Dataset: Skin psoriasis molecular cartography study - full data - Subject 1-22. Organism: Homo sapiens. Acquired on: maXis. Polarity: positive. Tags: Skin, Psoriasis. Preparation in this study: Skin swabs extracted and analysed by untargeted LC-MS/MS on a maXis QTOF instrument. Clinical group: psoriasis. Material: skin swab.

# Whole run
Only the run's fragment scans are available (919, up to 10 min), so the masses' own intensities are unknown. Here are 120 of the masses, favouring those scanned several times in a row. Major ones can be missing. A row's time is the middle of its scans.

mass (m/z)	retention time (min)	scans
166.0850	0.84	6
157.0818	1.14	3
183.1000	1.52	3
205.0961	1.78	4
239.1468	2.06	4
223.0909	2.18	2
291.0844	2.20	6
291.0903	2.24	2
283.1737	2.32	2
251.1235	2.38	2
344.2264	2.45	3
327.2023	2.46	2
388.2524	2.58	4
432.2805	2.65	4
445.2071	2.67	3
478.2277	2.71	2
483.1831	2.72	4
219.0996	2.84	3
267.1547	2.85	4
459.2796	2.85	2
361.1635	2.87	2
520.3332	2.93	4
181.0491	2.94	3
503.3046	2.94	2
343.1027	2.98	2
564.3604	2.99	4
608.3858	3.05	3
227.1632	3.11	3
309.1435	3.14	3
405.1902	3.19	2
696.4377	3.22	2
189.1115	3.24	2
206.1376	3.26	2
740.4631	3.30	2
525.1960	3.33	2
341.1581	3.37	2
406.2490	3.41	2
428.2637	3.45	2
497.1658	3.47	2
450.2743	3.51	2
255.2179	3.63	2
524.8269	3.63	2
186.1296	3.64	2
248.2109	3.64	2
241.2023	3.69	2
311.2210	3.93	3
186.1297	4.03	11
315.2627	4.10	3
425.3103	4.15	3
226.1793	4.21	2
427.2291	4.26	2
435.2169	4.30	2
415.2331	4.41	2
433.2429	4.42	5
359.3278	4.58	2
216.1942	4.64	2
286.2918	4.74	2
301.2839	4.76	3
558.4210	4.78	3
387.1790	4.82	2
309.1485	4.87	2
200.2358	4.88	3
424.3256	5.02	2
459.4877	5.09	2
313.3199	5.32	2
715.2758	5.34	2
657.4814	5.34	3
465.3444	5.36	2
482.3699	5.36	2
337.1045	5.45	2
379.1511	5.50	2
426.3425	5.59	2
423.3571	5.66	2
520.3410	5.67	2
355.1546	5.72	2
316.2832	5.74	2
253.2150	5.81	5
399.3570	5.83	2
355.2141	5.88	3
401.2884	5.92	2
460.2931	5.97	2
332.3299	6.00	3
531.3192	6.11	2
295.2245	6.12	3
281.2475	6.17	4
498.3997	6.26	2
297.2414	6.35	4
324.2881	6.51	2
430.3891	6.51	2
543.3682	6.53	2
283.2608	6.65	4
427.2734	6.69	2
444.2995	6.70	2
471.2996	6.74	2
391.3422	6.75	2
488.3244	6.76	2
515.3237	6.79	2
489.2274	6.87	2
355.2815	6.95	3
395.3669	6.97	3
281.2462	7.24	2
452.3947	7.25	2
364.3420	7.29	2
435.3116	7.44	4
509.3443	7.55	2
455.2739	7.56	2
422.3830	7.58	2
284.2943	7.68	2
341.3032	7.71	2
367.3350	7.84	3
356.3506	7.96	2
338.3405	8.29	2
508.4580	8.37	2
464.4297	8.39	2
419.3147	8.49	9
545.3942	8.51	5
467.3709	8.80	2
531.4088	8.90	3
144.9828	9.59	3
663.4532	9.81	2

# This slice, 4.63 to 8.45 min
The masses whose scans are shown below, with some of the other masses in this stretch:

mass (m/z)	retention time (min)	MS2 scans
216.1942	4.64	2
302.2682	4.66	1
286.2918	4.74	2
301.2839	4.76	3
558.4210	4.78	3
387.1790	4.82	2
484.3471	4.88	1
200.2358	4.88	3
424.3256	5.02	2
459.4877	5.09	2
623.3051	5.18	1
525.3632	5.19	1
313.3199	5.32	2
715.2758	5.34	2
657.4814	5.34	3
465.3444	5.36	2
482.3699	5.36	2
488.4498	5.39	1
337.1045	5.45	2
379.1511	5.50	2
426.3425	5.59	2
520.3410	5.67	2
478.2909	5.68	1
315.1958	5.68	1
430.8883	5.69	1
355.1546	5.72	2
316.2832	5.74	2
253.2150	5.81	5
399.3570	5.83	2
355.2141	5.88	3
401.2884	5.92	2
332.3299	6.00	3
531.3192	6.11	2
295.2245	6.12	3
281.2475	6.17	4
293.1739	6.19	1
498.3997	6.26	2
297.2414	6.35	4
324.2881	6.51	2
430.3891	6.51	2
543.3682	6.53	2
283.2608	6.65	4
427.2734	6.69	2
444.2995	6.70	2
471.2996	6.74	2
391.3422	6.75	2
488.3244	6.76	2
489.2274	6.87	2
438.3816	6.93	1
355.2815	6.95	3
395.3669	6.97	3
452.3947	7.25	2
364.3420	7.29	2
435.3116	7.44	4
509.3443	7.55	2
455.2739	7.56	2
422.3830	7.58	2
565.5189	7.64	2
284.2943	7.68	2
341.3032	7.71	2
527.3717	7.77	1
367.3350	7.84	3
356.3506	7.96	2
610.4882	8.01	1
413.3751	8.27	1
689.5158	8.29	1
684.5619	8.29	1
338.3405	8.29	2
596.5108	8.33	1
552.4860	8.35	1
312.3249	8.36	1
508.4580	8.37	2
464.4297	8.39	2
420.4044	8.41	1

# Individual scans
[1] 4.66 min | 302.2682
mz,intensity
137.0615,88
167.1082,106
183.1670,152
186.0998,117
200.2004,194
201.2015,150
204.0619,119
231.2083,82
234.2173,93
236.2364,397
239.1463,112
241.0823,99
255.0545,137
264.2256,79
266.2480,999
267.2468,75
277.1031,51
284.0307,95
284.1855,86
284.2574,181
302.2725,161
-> Composition C17H36NO3+; not identified further.
Annotated peaks:
200.2004 C12H26NO+
231.2083 C17H27+
236.2364 C16H30N+
266.2480 C17H32NO+ loss of 2 H2O
284.2574 C17H34NO2+ loss of H2O
Chance of each structure for C17H35NO3 [M+H]+:
2-dodecyl-5-(hydroxymethyl)pyrrolidine-3,4-diol, CCCCCCCCCCCCC1NC(CO)C(O)C1O 13%
2-(hydroxymethyl)-6-undecylpiperidine-3,4-diol, CCCCCCCCCCCC1CC(O)C(O)C(CO)N1 7%
2-(1-hydroxytridecyl)pyrrolidine-3,4-diol, CCCCCCCCCCCCC(O)C1NCC(O)C1O 5%
none of these 75%

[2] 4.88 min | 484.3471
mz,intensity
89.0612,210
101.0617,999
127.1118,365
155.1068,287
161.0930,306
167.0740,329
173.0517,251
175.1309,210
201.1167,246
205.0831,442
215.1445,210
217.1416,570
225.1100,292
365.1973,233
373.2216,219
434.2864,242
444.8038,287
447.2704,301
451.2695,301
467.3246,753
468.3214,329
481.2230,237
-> Fragments with one fitting formula: 155.1068 C9H15O2+, 127.1118 C8H15O+.

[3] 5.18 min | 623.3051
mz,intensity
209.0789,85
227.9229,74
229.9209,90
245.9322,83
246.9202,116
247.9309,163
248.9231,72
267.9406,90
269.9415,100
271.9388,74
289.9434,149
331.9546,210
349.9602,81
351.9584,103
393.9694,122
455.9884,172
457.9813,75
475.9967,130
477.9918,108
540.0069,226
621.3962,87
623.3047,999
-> Tentative composition C30H48NaO12+. A better scan would help confirm this.

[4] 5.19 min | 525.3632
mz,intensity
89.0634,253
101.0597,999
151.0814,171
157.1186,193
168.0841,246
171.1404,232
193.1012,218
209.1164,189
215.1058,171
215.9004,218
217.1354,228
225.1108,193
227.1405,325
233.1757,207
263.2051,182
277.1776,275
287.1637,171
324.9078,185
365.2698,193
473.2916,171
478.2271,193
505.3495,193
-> Tentative composition C26H53O10+. Much of the strong signal is not assigned to this ion.

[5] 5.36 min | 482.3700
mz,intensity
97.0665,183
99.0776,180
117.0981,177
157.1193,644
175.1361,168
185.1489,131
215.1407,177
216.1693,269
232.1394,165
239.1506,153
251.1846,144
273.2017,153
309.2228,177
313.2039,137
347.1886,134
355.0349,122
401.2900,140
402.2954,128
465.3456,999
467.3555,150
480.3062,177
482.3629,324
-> Candidate ion formulas, none certain: C28H49N3NaO2+, score 0.15.

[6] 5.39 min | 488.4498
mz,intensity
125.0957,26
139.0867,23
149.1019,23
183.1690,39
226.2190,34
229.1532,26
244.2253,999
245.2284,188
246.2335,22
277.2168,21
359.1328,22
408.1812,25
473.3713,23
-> Tentative composition C28H59N2O4+. The selected precursor is its M+1 isotope peak.

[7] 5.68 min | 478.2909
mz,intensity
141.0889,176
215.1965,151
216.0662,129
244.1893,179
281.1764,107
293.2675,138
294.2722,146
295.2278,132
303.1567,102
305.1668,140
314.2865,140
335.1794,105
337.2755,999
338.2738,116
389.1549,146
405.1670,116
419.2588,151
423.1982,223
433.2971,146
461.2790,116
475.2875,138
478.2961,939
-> lysophosphatidylethanolamine; LPE 18:2; C23H44NO7P; [M+H]+.
Annotated peaks:
216.0662 C12H10NO3+
244.1893 C13H26NO3+
303.1567 C11H28O7P+
478.2961 C23H45NO7P+ precursor

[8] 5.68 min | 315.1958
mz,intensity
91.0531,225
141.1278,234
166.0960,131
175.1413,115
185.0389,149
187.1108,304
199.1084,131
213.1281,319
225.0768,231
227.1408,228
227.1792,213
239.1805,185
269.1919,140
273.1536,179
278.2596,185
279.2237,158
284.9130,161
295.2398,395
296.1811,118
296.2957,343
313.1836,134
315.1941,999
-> Likely formula C20H26O3 ([M+H]+, ion C20H27O3+).

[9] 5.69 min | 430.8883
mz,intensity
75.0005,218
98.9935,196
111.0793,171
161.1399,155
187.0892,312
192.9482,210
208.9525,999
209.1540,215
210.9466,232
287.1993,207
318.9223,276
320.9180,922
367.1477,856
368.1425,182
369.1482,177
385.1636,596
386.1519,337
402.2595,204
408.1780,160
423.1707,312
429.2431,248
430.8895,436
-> Likely inorganic or metal-containing ion. A better scan would help confirm this.

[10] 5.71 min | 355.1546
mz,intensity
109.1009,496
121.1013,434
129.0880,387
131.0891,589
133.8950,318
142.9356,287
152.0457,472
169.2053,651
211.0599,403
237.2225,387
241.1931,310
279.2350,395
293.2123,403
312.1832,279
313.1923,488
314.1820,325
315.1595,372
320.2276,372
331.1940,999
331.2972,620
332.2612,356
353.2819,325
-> Fragments with one fitting formula: 121.1013 C9H13+, 109.1009 C8H13+.

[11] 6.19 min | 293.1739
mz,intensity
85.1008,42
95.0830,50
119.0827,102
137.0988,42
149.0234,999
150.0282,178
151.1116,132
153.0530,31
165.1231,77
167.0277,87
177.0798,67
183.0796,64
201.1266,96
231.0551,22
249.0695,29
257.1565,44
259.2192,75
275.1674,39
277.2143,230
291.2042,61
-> Likely formula C17H24O4 ([M+H]+, ion C17H25O4+). Likely class: Benzene and substituted derivatives.
Annotated peaks:
85.1008 C6H13+
149.0234 C8H5O3+
151.1116 C10H15O+
201.1266 C14H17O+ loss of C3H8O3

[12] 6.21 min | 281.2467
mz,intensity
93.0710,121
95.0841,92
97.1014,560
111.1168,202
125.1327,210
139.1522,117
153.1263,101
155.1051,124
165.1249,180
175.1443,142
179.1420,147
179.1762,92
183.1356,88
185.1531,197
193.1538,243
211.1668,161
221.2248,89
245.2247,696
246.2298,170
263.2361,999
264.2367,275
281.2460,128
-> Composition C18H33O2+; not identified further. Likely class: Fatty Acyls.
Annotated peaks:
95.0841 C7H11+
97.1014 C7H13+
111.1168 C8H15+
125.1327 C9H17+
153.1263 C10H17O+
155.1051 C9H15O2+
179.1420 C12H19O+
185.1531 C11H21O2+ loss of C7H12
211.1668 C13H23O2+ loss of C5H10
221.2248 C16H29+ loss of C2H4O2
245.2247 C18H29+ loss of 2 H2O
263.2361 C18H31O+ loss of H2O
281.2460 C18H33O2+ precursor

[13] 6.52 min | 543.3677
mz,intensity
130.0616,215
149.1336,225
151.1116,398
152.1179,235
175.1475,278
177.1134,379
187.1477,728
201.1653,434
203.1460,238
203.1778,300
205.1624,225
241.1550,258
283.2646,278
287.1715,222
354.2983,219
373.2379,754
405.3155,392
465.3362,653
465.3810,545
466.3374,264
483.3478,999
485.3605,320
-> Composition C33H51O6+; not identified further.
Annotated peaks:
151.1116 C10H15O+
175.1475 C13H19+
187.1477 C14H19+
203.1778 C15H23+
373.2379 C23H33O4+
405.3155 C29H41O+
465.3362 C31H45O3+ loss of C2H6O3
483.3478 C31H47O4+ loss of C2H4O2
485.3605 C31H49O4+ loss of C2H2O2

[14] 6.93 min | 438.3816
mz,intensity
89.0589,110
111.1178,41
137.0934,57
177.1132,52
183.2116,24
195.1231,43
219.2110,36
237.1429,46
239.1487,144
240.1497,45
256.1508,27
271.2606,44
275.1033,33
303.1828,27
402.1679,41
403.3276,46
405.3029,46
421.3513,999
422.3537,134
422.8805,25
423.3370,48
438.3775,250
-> Likely formula C23H48O6 ([M+NH4]+, ion C23H52NO6+). Likely class: Organooxygen compounds.
Annotated peaks:
195.1231 C8H19O5+
239.1487 C10H23O6+
421.3513 C23H49O6+ loss of NH3
438.3775 C23H52NO6+ precursor
Chance of each structure for C23H48O6 [M+NH4]+:
2-[2-[2-[2-(2-tridecoxyethoxy)ethoxy]ethoxy]ethoxy]ethanol, CCCCCCCCCCCCCOCCOCCOCCOCCOCCO 37%
CCCCCCCCCCC(C)COCCOCCOCCOCCOCCO (in silico) 3%
none of these 60%

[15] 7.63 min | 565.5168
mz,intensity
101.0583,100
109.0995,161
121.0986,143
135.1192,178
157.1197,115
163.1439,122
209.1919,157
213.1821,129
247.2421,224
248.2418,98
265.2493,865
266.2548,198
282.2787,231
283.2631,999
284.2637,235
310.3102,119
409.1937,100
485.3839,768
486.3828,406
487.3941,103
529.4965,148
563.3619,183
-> Composition C36H69O4+; not identified further. Much of the strong signal is not assigned to this ion.

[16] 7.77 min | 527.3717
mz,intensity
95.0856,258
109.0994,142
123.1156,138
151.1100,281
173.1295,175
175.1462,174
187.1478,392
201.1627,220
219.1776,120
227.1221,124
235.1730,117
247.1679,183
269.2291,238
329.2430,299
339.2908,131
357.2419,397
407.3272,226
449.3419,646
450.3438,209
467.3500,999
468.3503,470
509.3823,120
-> Composition C33H51O5+; not identified further.
Annotated peaks:
95.0856 C7H11+
123.1156 C9H15+
151.1100 C10H15O+
175.1462 C13H19+
187.1478 C14H19+
201.1627 C15H21+
247.1679 C16H23O2+
357.2419 C23H33O3+
407.3272 C29H43O+
449.3419 C31H45O2+ loss of C2H6O3
467.3500 C31H47O3+ loss of C2H4O2
Chance of each structure for C33H50O5 [M+H]+:
COC(=O)C12CCC3(C)C(=CCC4C5(C)CCC(=O)C(C)(C)C5CCC43C)C1CC(C)(C)C(OC(C)=O)C2 6%
COC(=O)C12CCC(C)=C(C=CC34OC3(C)CCC3C(C)(C)C(OC(C)=O)CCC34C)C1CC(C)(C)CC2 5%
none of these 89%

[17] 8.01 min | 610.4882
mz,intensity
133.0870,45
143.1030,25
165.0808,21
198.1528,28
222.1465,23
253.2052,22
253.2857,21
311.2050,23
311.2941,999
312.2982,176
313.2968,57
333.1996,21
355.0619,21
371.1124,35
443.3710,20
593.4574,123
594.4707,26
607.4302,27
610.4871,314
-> Likely formula C32H64O9 ([M+NH4]+, ion C32H68NO9+). Likely class: Fatty Acyls.
Annotated peaks:
311.2941 C20H39O2+
593.4574 C32H65O9+ loss of NH3
610.4871 C32H68NO9+ precursor
Chance of each structure for C32H64O9 [M+NH4]+:
CCCCCCCCCCCCCCCCCC(=O)OCCOCCOCCOCCOCCOCCOCCO 57%
none of these 43%

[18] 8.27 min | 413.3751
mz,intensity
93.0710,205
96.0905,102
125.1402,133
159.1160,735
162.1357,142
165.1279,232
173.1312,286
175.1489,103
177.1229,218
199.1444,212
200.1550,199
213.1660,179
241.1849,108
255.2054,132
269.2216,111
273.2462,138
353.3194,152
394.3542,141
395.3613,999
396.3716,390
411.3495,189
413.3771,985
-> Composition C29H49O+; not identified further. A better scan would help confirm this.

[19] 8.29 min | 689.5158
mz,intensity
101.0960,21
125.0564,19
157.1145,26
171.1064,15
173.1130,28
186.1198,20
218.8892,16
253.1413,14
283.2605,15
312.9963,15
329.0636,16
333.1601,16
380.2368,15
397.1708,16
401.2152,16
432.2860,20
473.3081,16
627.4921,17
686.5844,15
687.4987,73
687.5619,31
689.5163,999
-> Tentative composition C36H74NaO10+. This ion alone may not settle the call.

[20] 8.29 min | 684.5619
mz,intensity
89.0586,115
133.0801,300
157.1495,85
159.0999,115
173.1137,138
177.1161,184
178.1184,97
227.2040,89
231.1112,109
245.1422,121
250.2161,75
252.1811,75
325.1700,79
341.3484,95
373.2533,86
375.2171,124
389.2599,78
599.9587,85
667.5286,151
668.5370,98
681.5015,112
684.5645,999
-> Tentative composition C36H78NO10+. A better scan would help confirm this.

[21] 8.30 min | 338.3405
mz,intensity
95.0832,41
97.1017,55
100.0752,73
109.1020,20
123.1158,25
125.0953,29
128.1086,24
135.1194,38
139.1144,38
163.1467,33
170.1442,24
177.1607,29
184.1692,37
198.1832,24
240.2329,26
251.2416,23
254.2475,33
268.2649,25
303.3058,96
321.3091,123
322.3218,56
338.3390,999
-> Composition C22H44NO+; not identified further.

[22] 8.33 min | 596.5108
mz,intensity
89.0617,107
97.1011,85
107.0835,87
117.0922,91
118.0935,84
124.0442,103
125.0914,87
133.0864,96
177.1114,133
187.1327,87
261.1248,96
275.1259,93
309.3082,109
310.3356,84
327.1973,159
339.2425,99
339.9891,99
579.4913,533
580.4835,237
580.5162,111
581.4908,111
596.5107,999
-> Tentative composition C32H70NO8+. A better scan would help confirm this.

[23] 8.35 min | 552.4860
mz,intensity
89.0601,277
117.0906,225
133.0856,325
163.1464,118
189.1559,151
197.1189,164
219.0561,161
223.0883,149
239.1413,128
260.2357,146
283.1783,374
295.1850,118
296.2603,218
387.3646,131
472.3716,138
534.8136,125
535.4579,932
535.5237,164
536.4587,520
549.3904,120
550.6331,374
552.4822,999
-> Tentative composition C30H66NO7+. A better scan would help confirm this.

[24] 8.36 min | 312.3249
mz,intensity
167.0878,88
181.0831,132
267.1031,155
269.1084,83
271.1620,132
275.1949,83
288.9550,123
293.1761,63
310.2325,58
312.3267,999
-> Tentative composition C20H42NO+. A better scan would help confirm this.

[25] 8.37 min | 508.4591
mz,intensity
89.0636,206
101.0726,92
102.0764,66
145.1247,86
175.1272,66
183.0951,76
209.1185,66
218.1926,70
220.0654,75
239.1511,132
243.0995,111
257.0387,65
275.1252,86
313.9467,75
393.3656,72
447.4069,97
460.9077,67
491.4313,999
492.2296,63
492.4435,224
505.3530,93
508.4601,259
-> Likely formula C28H58O6 ([M+NH4]+, ion C28H62NO6+). A better scan would help confirm this.
Annotated peaks:
491.4313 C28H59O6+ loss of NH3
508.4601 C28H62NO6+ precursor
Chance of each structure for C28H58O6 [M+NH4]+:
2-[2-[2-[2-(2-octadecoxyethoxy)ethoxy]ethoxy]ethoxy]ethanol, CCCCCCCCCCCCCCCCCCOCCOCCOCCOCCOCCO 36%
none of these 64%

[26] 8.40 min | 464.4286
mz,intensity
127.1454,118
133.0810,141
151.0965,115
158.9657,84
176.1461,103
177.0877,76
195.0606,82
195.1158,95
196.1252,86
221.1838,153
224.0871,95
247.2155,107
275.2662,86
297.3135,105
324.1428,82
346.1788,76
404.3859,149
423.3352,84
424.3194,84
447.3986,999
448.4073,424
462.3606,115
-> Tentative composition C26H58NO5+. A better scan would help confirm this.

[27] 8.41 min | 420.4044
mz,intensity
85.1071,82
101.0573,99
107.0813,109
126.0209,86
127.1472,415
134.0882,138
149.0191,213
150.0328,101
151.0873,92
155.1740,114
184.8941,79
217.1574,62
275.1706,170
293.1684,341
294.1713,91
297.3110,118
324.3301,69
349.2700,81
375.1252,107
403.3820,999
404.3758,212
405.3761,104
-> Tentative composition C24H54NO4+. A better scan would help confirm this.

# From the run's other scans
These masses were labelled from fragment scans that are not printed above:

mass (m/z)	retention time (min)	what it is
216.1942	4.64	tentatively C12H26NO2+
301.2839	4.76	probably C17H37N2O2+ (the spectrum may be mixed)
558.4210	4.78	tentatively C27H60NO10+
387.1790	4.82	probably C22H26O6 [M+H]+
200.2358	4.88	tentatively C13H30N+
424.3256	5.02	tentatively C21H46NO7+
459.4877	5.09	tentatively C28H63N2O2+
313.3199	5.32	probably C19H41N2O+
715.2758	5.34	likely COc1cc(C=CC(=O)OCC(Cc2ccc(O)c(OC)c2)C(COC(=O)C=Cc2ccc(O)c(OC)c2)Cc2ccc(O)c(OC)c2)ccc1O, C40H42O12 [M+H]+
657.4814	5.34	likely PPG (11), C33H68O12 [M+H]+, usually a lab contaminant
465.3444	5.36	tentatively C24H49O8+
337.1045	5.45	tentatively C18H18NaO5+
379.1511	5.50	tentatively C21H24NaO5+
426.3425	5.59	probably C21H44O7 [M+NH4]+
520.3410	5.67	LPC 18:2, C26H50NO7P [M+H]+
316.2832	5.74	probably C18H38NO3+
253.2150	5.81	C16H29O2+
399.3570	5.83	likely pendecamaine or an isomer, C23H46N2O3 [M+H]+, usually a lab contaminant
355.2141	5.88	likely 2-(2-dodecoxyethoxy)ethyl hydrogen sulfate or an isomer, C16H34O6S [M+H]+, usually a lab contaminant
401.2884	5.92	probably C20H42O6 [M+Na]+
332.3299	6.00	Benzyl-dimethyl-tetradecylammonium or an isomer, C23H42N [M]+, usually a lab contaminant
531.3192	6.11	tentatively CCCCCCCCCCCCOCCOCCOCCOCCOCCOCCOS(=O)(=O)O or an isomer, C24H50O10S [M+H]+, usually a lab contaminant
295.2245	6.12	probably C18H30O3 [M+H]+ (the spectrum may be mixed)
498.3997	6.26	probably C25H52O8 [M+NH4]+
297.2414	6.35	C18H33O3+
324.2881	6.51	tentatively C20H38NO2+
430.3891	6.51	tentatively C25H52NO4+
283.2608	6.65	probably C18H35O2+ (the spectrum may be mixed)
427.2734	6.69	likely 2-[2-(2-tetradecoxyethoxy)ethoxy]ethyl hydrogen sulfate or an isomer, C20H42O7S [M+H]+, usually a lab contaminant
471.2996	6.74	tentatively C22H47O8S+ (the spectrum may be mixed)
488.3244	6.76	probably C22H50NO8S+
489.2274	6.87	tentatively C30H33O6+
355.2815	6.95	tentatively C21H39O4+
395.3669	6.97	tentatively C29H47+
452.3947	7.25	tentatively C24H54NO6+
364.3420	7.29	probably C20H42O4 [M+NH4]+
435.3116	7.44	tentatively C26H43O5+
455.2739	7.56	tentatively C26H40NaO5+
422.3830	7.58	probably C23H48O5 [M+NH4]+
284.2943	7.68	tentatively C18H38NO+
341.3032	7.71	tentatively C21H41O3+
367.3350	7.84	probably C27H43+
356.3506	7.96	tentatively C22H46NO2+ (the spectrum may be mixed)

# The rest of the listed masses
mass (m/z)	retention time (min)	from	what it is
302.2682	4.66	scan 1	C17H36NO3+
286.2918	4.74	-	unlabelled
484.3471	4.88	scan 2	unlabelled
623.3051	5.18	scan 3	tentatively C30H48NaO12+
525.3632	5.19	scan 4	tentatively C26H53O10+ (the spectrum may be mixed)
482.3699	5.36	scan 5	unlabelled
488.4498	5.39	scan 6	perhaps an isotope peak of C28H59N2O4+
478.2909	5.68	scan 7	LPE 18:2, C23H44NO7P [M+H]+
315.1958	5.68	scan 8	probably C20H26O3 [M+H]+
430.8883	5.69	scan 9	probably an inorganic or metal-containing ion
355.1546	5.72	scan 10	unlabelled
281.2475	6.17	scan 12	C18H33O2+
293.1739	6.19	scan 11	probably C17H24O4 [M+H]+
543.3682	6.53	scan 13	C33H51O6+
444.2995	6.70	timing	probably [M+NH4]+ of the molecule that gives 427.2734 (C20H42O7S), usually a lab contaminant
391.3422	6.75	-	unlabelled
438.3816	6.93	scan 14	probably C23H48O6 [M+NH4]+
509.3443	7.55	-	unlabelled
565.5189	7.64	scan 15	probably C36H69O4+ (the spectrum may be mixed)
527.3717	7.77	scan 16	C33H51O5+
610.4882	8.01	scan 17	probably C32H64O9 [M+NH4]+
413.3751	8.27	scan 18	probably C29H49O+
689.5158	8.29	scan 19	tentatively C36H74NaO10+
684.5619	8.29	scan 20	tentatively C36H78NO10+
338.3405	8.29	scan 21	probably C22H44NO+
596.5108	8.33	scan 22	tentatively C32H70NO8+, in a PEG-type series, so probably a contaminant
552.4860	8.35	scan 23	tentatively C30H66NO7+, in a PEG-type series, so probably a contaminant
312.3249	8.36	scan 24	tentatively C20H42NO+
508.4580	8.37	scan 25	probably C28H58O6 [M+NH4]+, in a PEG-type series, so probably a contaminant
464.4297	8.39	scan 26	tentatively C26H58NO5+, in a PEG-type series, so probably a contaminant
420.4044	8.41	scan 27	tentatively C24H54NO4+, in a PEG-type series, so probably a contaminant

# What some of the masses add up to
- At 6.69 min, 2 masses probably come from one molecule, likely 2-[2-(2-tetradecoxyethoxy)ethoxy]ethyl hydrogen sulfate or an isomer (C20H42O7S), usually a lab contaminant: 427.2734 [M+H]+ and 444.2995 [M+NH4]+.